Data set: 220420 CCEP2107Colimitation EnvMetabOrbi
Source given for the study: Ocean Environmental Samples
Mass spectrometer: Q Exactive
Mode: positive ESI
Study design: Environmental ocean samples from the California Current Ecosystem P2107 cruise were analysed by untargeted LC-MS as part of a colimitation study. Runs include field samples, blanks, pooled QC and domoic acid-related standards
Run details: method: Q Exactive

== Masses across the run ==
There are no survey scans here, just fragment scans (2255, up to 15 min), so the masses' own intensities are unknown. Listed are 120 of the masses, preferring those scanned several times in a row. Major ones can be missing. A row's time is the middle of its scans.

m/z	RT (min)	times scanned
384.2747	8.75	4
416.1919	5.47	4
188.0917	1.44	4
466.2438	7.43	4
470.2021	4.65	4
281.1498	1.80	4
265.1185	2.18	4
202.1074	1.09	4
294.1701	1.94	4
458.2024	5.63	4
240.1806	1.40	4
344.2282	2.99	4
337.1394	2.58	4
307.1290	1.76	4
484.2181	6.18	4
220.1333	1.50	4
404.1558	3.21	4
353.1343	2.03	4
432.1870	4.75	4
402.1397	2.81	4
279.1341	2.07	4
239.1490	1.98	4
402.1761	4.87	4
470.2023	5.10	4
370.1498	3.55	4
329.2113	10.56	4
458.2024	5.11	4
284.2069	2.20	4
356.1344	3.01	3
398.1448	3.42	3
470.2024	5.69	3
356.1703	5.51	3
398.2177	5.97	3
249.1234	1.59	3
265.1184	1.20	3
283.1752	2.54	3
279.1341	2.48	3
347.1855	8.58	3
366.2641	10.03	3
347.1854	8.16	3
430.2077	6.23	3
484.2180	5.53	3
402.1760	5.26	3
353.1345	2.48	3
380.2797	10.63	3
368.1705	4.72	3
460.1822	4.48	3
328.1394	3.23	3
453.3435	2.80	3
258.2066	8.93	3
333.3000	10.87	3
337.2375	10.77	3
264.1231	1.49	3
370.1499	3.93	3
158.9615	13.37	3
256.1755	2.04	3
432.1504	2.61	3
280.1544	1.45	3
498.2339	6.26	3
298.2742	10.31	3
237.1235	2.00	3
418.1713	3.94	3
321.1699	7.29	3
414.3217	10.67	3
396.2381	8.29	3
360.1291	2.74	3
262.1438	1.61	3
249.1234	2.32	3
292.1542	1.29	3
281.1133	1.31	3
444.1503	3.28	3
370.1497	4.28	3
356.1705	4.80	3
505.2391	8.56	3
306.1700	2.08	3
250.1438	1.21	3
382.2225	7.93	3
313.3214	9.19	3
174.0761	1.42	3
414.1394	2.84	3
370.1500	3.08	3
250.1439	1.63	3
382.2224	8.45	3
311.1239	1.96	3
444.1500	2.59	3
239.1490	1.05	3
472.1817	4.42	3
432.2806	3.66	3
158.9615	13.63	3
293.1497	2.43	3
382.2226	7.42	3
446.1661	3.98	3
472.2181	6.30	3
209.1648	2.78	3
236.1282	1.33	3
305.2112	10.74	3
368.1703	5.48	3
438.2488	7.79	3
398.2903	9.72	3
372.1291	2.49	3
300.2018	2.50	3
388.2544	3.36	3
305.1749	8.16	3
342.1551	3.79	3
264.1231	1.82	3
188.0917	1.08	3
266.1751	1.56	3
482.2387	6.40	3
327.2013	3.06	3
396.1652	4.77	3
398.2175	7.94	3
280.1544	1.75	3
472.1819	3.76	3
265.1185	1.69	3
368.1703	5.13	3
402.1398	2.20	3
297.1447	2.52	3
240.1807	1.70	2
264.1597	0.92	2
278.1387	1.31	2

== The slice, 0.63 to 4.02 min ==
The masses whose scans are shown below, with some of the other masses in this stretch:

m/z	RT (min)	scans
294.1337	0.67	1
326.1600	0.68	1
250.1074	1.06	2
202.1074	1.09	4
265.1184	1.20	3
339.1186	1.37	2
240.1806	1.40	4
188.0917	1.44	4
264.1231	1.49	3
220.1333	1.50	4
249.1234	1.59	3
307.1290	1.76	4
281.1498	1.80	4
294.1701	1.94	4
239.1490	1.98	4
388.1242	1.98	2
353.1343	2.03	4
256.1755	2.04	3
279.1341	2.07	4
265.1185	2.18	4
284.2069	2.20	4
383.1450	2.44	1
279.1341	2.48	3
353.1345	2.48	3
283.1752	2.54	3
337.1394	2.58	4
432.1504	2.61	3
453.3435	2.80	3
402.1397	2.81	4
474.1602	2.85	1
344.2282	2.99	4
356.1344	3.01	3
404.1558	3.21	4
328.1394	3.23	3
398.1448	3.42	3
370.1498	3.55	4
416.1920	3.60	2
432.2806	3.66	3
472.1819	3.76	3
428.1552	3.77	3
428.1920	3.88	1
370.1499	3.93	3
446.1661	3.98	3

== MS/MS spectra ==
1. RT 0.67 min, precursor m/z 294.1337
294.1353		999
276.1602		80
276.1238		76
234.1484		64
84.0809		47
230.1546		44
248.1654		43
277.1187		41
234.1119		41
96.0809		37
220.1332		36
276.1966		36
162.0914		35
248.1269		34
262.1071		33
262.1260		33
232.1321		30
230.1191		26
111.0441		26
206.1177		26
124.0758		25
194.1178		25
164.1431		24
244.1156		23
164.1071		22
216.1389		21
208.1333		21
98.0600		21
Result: Ion formula probably C15H20NO5+. (p = 0.81).
Peak formulas, by exact mass: 84.0809 C5H10N+; 96.0809 C6H10N+; 98.0600 C5H8NO+; 111.0441 C6H7O2+; 124.0758 C7H10NO+; 162.0914 C10H12NO+; 164.1071 C10H14NO+; 164.1431 C11H18N+; 194.1178 C11H16NO2+; 206.1177 C12H16NO2+ loss of C3H4O3; 208.1333 C12H18NO2+ loss of C3H2O3; 216.1389 C14H18NO+ loss of CH2O4; 220.1332 C13H18NO2+ loss of C2H2O3; 234.1119 C13H16NO3+ loss of C2H4O2; 262.1071 C14H16NO4+ loss of CH4O; 276.1238 C15H18NO4+ loss of H2O; 294.1353 precursor

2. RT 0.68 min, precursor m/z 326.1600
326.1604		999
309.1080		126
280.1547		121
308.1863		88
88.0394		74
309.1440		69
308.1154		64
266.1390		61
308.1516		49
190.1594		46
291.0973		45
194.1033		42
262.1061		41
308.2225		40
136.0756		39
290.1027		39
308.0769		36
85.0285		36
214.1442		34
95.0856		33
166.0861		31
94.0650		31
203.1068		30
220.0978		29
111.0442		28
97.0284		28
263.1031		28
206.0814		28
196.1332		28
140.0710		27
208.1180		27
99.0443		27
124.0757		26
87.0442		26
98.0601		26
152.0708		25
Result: Ion C16H24NO6+, likely [M+H]+ of C16H23NO6; structure open. (p = 0.70).
Peak formulas, by exact mass: 85.0285 C4H5O2+; 87.0442 C4H7O2+; 88.0394 C3H6NO2+; 94.0650 C6H8N+; 95.0856 C7H11+; 97.0284 C5H5O2+; 98.0601 C5H8NO+; 99.0443 C5H7O2+; 111.0442 C6H7O2+; 124.0757 C7H10NO+; 136.0756 C8H10NO+; 140.0710 C7H10NO2+; 152.0708 C8H10NO2+; 166.0861 C9H12NO2+; 190.1594 C13H20N+; 194.1033 C7H16NO5+; 196.1332 C11H18NO2+; 203.1068 C13H15O2+; 206.0814 C11H12NO3+; 208.1180 C8H18NO5+; 214.1442 C11H20NO3+; 220.0978 C12H14NO3+; 266.1390 C14H20NO4+ loss of C2H4O2; 280.1547 C15H22NO4+ loss of CH2O2; 326.1604 precursor

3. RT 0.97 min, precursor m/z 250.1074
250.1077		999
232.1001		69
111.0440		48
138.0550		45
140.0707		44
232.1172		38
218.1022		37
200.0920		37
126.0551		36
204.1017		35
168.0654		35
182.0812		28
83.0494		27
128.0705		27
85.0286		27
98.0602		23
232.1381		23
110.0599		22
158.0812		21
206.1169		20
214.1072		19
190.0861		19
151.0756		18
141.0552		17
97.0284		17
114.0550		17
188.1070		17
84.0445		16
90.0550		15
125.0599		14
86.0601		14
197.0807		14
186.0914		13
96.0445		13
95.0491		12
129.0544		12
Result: Ion formula C13H16NO4+; adduct and structure open. (p = 0.99).
Peak formulas, by exact mass: 83.0494 C5H7O+; 84.0445 C4H6NO+; 85.0286 C4H5O2+; 86.0601 C4H8NO+; 90.0550 C3H8NO2+; 95.0491 C6H7O+; 96.0445 C5H6NO+; 97.0284 C5H5O2+; 98.0602 C5H8NO+; 110.0599 C6H8NO+; 111.0440 C6H7O2+; 114.0550 C5H8NO2+; 125.0599 C7H9O2+; 126.0551 C6H8NO2+; 128.0705 C6H10NO2+; 129.0544 C6H9O3+; 138.0550 C7H8NO2+; 140.0707 C7H10NO2+; 141.0552 C7H9O3+; 151.0756 C9H11O2+ loss of C4H5NO2; 158.0812 C7H12NO3+ loss of C6H4O; 168.0654 C8H10NO3+ loss of C5H6O; 182.0812 C9H12NO3+ loss of C4H4O; 186.0914 C12H12NO+ loss of CH2O2 + H2O; 188.1070 C12H14NO+ loss of CH2O3; 190.0861 C11H12NO2+ loss of C2H4O2; 197.0807 C10H13O4+ loss of C3H3N; 200.0920 C9H14NO4+ loss of C4H2; 204.1017 C12H14NO2+ loss of CH2O2; 206.1169 C12H16NO2+ loss of CO2; 250.1077 precursor

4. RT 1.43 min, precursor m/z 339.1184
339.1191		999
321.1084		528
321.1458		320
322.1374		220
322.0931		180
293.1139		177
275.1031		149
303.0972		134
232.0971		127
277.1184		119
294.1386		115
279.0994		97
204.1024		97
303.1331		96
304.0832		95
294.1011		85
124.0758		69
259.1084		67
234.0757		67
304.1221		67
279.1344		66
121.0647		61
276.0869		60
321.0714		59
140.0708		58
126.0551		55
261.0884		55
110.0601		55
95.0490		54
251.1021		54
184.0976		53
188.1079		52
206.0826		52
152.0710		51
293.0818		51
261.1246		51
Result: Ion formula C15H19N2O7+; adduct and structure open. (p = 0.95).
Peak formulas, by exact mass: 95.0490 C6H7O+; 110.0601 C6H8NO+; 121.0647 C8H9O+; 124.0758 C7H10NO+; 126.0551 C6H8NO2+; 140.0708 C7H10NO2+; 152.0710 C8H10NO2+; 184.0976 C9H14NO3+; 188.1079 C12H14NO+; 204.1024 C12H14NO2+; 232.0971 C13H14NO3+; 234.0757 C12H12NO4+; 251.1021 C12H15N2O4+ loss of C3H4O3; 259.1084 C14H15N2O3+ loss of CH4O4; 275.1031 C14H15N2O4+ loss of CH2O2 + H2O; 276.0869 C14H14NO5+ loss of CH5NO2; 277.1184 C14H17N2O4+ loss of CH2O3; 293.1139 C14H17N2O5+ loss of CH2O2; 303.0972 C15H15N2O5+ loss of 2 H2O; 321.1084 C15H17N2O6+ loss of H2O; 322.0931 C15H16NO7+ loss of NH3; 339.1191 precursor

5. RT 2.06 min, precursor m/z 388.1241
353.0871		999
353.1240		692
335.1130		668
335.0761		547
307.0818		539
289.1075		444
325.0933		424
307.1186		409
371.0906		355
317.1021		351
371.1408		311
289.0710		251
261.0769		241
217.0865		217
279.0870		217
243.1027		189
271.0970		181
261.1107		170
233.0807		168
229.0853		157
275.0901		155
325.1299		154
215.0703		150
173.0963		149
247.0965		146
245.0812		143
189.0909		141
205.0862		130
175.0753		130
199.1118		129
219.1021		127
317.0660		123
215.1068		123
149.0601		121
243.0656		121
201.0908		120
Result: Ion C16H22NO10+, likely [M+NH4]+ of C16H18O10; structure open. (p = 0.94).
Peak formulas, by exact mass: 149.0601 C9H9O2+; 173.0963 C12H13O+; 175.0753 C11H11O2+; 189.0909 C12H13O2+; 199.1118 C14H15O+; 201.0908 C13H13O2+; 205.0862 C12H13O3+; 215.0703 C13H11O3+; 215.1068 C14H15O2+; 217.0865 C13H13O3+; 219.1021 C13H15O3+; 229.0853 C14H13O3+; 233.0807 C13H13O4+; 243.0656 C14H11O4+; 243.1027 C15H15O3+; 245.0812 C14H13O4+; 247.0965 C14H15O4+; 261.0769 C14H13O5+; 279.0870 C14H15O6+; 289.0710 C15H13O6+; 307.0818 C15H15O7+; 317.0660 C16H13O7+; 335.0761 C16H15O8+ loss of 2 H2O + NH3; 353.0871 C16H17O9+ loss of H2O + NH3

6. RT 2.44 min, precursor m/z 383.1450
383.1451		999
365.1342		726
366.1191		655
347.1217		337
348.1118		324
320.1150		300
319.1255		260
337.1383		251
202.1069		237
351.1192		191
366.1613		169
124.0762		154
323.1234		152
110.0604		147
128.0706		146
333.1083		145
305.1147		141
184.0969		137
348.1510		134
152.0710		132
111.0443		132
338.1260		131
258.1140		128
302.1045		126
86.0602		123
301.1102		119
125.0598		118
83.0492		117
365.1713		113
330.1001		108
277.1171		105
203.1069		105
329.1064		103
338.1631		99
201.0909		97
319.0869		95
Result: Ion formula probably C17H23N2O8+. (p = 0.65).
Peak formulas, by exact mass: 83.0492 C5H7O+; 86.0602 C4H8NO+; 110.0604 C6H8NO+; 111.0443 C6H7O2+; 124.0762 C7H10NO+; 125.0598 C7H9O2+; 128.0706 C6H10NO2+; 152.0710 C8H10NO2+; 184.0969 C9H14NO3+; 201.0909 C13H13O2+; 202.1069 C9H16NO4+; 203.1069 C13H15O2+; 319.1255 C13H21NO8+•; 323.1234 C15H19N2O6+ loss of C2H4O2; 333.1083 C16H17N2O6+; 351.1192 C16H19N2O7+ loss of CH4O; 365.1342 C17H21N2O7+ loss of H2O; 366.1191 C17H20NO8+ loss of NH3; 383.1451 precursor

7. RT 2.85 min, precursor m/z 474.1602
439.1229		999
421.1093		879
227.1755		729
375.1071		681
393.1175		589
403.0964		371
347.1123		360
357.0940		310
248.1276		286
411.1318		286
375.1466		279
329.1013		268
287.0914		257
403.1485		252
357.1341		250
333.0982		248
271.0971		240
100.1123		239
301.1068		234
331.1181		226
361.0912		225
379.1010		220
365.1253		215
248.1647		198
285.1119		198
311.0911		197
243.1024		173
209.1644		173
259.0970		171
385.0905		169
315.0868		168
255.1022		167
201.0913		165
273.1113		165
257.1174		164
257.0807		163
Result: Ion formula C20H28NO12+; adduct and structure open. (p = 0.97).
Peak formulas, by exact mass: 201.0913 C13H13O2+; 243.1024 C15H15O3+; 248.1276 C14H18NO3+; 248.1647 C15H22NO2+; 255.1022 C16H15O3+; 257.0807 C15H13O4+; 257.1174 C16H17O3+; 259.0970 C15H15O4+; 285.1119 C17H17O4+; 301.1068 C17H17O5+; 311.0911 C18H15O5+; 315.0868 C17H15O6+; 329.1013 C18H17O6+; 331.1181 C18H19O6+; 347.1123 C18H19O7+; 361.0912 C18H17O8+; 375.1071 C19H19O8+; 393.1175 C19H21O9+; 403.1485 C17H25NO10+•; 439.1229 C20H23O11+ loss of H2O + NH3

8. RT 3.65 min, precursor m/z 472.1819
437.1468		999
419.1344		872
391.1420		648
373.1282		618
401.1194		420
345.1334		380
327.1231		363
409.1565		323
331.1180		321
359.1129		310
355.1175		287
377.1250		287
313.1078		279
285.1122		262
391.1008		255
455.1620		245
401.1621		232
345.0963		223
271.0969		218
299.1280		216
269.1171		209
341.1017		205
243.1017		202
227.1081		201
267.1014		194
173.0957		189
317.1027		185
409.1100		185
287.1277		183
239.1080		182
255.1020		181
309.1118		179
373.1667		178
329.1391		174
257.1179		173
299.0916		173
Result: Ion C21H30NO11+, likely [M+NH4]+ of C21H26O11; structure open. (p = 0.97).
Peak formulas, by exact mass: 173.0957 C12H13O+; 243.1017 C15H15O3+; 255.1020 C16H15O3+; 257.1179 C16H17O3+; 287.1277 C17H19O4+; 299.1280 C18H19O4+; 309.1118 C19H17O4+; 313.1078 C18H17O5+; 327.1231 C19H19O5+; 329.1391 C19H21O5+; 331.1180 C18H19O6+; 341.1017 C19H17O6+; 345.0963 C18H17O7+; 345.1334 C19H21O6+; 355.1175 C20H19O6+; 359.1129 C19H19O7+; 373.1282 C20H21O7+; 419.1344 C21H23O9+ loss of 2 H2O + NH3

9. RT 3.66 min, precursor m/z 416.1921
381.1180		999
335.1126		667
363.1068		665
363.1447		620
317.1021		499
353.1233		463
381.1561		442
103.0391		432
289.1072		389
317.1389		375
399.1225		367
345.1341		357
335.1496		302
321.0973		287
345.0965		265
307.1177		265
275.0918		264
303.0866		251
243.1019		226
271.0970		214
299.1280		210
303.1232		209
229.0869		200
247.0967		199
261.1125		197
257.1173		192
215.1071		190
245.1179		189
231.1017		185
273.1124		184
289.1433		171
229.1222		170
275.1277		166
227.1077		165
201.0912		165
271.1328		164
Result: Ion C19H30NO9+, likely [M+NH4]+ of C19H26O9; structure open. (p = 0.97).
Peak formulas, by exact mass: 103.0391 C4H7O3+; 201.0912 C13H13O2+; 215.1071 C14H15O2+; 227.1077 C15H15O2+; 257.1173 C16H17O3+; 271.0970 C16H15O4+; 271.1328 C17H19O3+; 273.1124 C16H17O4+; 275.1277 C16H19O4+; 289.1072 C16H17O5+; 289.1433 C17H21O4+; 299.1280 C18H19O4+; 303.0866 C16H15O6+; 303.1232 C17H19O5+; 307.1177 C16H19O6+; 317.1021 C17H17O6+; 317.1389 C18H21O5+; 321.0973 C16H17O7+; 335.1126 C17H19O7+; 335.1496 C18H23O6+; 345.1341 C19H21O6+; 353.1233 C17H21O8+; 363.1447 C19H23O7+ loss of 2 H2O + NH3

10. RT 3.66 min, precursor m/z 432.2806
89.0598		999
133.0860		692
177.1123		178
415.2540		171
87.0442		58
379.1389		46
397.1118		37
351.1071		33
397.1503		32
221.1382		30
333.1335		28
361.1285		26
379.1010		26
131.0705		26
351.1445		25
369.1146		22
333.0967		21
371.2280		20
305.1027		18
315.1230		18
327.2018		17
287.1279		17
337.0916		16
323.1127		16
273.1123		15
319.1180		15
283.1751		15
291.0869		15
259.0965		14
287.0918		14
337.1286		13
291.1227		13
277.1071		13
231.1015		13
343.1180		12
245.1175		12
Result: [M+NH4]+ of C18H38O10, probably Nonaethylene glycol, OCCOCCOCCOCCOCCOCCOCCOCCOCCO. (p = 0.86). Class: Organooxygen compounds.
Peak formulas, by exact mass: 87.0442 C4H7O2+; 89.0598 C4H9O2+ from *CCOCCO; 133.0860 C6H13O3+ from *CCOCCOCCO; 177.1123 C8H17O4+ from *CCOCCOCCOCCO; 415.2540 C18H39O10+ loss of NH3
Structure candidates for C18H38O10 [M+NH4]+, most likely first: Nonaethylene glycol, OCCOCCOCCOCCOCCOCCOCCOCCOCCO 0.86; other 0.14

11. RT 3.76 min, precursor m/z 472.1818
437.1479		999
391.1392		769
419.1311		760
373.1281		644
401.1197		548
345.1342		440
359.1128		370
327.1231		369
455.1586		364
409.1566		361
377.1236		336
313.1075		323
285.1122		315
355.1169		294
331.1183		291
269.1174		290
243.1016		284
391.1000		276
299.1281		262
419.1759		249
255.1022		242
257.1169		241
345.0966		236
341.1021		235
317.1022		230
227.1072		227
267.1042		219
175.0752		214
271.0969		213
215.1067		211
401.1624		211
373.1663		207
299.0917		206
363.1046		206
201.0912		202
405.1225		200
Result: Ion C21H30NO11+, likely [M+NH4]+ of C21H26O11; structure open. (p = 0.97).
Peak formulas, by exact mass: 175.0752 C11H11O2+; 201.0912 C13H13O2+; 215.1067 C14H15O2+; 227.1072 C15H15O2+; 243.1016 C15H15O3+; 255.1022 C16H15O3+; 257.1169 C16H17O3+; 299.1281 C18H19O4+; 313.1075 C18H17O5+; 327.1231 C19H19O5+; 331.1183 C18H19O6+; 341.1021 C19H17O6+; 345.0966 C18H17O7+; 345.1342 C19H21O6+; 355.1169 C20H19O6+; 359.1128 C19H19O7+; 373.1281 C20H21O7+; 377.1236 C19H21O8+; 391.1392 C20H23O8+

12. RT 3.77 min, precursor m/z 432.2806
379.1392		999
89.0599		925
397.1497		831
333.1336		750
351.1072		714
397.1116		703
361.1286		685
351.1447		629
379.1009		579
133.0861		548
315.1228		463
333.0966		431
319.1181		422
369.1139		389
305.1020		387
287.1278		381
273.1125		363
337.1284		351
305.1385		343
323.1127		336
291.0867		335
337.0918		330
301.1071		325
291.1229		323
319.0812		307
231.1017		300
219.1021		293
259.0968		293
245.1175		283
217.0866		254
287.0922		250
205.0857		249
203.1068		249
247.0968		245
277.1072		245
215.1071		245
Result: Ion formula probably C18H42NO10+. Some main peaks are unassigned, so the spectrum may be mixed.

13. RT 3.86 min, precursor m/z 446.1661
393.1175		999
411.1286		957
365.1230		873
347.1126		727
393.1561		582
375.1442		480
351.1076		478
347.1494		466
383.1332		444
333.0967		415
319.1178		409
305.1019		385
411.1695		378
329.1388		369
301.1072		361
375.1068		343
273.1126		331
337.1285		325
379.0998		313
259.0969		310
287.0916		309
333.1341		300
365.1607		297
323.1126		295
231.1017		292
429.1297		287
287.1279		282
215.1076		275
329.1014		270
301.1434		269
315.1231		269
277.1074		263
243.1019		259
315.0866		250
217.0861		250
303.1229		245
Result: Ion formula probably C19H28NO11+. (p = 0.69).
Peak formulas, by exact mass: 215.1076 C14H15O2+; 217.0861 C13H13O3+; 231.1017 C14H15O3+; 243.1019 C15H15O3+; 273.1126 C16H17O4+; 277.1074 C15H17O5+; 287.0916 C16H15O5+; 287.1279 C17H19O4+; 301.1072 C17H17O5+; 301.1434 C18H21O4+; 303.1229 C17H19O5+; 305.1019 C16H17O6+; 315.0866 C17H15O6+; 315.1231 C18H19O5+; 319.1178 C17H19O6+; 323.1126 C16H19O7+; 329.1014 C18H17O6+; 333.0967 C17H17O7+; 333.1341 C18H21O6+; 337.1285 C17H21O7+; 347.1126 C18H19O7+; 351.1076 C17H19O8+; 365.1230 C18H21O8+; 375.1068 C19H19O8+; 383.1332 C18H23O9+ loss of CH5NO2; 393.1175 C19H21O9+ loss of 2 H2O + NH3; 411.1286 C19H23O10+ loss of H2O + NH3

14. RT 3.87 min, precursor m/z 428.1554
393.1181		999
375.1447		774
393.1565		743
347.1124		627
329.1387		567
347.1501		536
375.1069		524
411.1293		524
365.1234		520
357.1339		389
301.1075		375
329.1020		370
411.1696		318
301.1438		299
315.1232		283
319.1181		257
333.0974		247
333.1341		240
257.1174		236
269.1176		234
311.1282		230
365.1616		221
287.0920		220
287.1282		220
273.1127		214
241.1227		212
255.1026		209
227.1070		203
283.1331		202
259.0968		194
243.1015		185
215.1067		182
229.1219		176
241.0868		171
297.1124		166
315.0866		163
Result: Ion C19H26NO10+, likely [M+NH4]+ of C19H22O10; structure open. (p = 0.88).
Peak formulas, by exact mass: 215.1067 C14H15O2+; 227.1070 C15H15O2+; 229.1219 C15H17O2+; 241.1227 C16H17O2+; 243.1015 C15H15O3+; 255.1026 C16H15O3+; 257.1174 C16H17O3+; 259.0968 C15H15O4+; 269.1176 C17H17O3+; 273.1127 C16H17O4+; 283.1331 C18H19O3+; 287.0920 C16H15O5+; 287.1282 C17H19O4+; 297.1124 C18H17O4+; 301.1075 C17H17O5+; 301.1438 C18H21O4+; 315.0866 C17H15O6+; 315.1232 C18H19O5+; 319.1181 C17H19O6+; 329.1020 C18H17O6+; 333.0974 C17H17O7+; 333.1341 C18H21O6+ loss of CH5NO4; 347.1124 C18H19O7+; 365.1234 C18H21O8+ loss of CH5NO2; 375.1069 C19H19O8+ loss of 2 H2O + NH3; 393.1181 C19H21O9+ loss of H2O + NH3; 411.1293 C19H23O10+ loss of NH3

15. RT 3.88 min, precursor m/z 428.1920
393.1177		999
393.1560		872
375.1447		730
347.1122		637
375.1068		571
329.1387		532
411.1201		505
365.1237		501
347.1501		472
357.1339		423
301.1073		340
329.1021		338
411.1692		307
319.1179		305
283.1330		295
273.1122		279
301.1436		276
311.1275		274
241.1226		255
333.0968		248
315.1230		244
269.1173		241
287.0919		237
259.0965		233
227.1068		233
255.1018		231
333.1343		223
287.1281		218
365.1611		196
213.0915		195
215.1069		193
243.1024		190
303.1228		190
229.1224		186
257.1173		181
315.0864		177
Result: Ion C20H30NO9+, likely [M+NH4]+ of C20H26O9; structure open. (p = 0.96).
Peak formulas, by exact mass: 213.0915 C14H13O2+; 215.1069 C14H15O2+; 227.1068 C15H15O2+; 229.1224 C15H17O2+; 269.1173 C17H17O3+; 283.1330 C18H19O3+; 287.1281 C17H19O4+; 301.1073 C17H17O5+; 301.1436 C18H21O4+; 303.1228 C17H19O5+; 311.1275 C19H19O4+; 315.0864 C17H15O6+; 315.1230 C18H19O5+; 319.1179 C17H19O6+; 329.1021 C18H17O6+; 329.1387 C19H21O5+; 333.0968 C17H17O7+; 333.1343 C18H21O6+; 347.1122 C18H19O7+; 347.1501 C19H23O6+; 357.1339 C20H21O6+; 365.1237 C18H21O8+; 375.1447 C20H23O7+ loss of 2 H2O + NH3

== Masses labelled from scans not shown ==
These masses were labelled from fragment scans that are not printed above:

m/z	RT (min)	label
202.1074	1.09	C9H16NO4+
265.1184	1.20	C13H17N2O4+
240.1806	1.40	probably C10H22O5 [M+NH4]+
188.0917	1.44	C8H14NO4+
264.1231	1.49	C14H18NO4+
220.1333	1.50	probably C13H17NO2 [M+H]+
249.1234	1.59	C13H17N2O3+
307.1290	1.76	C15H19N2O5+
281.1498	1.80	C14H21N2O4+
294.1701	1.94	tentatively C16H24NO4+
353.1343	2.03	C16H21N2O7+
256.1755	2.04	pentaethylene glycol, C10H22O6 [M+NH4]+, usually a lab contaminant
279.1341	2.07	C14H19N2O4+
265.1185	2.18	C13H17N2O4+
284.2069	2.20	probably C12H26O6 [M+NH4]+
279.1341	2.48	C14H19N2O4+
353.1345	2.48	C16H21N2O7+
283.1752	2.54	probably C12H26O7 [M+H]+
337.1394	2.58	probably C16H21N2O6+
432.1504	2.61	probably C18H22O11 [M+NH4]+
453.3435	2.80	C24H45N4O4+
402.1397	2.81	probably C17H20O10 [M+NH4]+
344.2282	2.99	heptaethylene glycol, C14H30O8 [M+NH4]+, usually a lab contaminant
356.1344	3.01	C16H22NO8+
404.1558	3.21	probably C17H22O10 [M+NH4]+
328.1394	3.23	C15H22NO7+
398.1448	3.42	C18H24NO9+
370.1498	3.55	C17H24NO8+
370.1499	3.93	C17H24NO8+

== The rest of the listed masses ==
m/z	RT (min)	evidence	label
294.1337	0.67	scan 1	tentatively C15H20NO5+
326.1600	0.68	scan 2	probably C16H23NO6 [M+H]+
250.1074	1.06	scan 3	C13H16NO4+
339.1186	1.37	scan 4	C15H19N2O7+
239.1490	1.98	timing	probably [M+H]+ of the molecule that gives 256.1755 (pentaethylene glycol), usually a lab contaminant
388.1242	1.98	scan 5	probably C16H18O10 [M+NH4]+
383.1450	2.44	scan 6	tentatively C17H23N2O8+
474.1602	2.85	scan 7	C20H28NO12+
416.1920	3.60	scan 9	probably C19H26O9 [M+NH4]+
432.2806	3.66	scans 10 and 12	likely Nonaethylene glycol, C18H38O10 [M+NH4]+, usually a lab contaminant
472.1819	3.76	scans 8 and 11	probably C21H26O11 [M+NH4]+
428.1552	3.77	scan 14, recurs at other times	probably C19H22O10 [M+NH4]+ (perhaps background, or a peak's tail)
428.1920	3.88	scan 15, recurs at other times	probably C20H26O9 [M+NH4]+ (perhaps background, or a peak's tail)
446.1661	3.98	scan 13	tentatively C19H28NO11+

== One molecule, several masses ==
- At 2.04 min, 2 masses probably come from one molecule, pentaethylene glycol (C10H22O6), usually a lab contaminant: 256.1755 [M+NH4]+ and 239.1490 [M+H]+.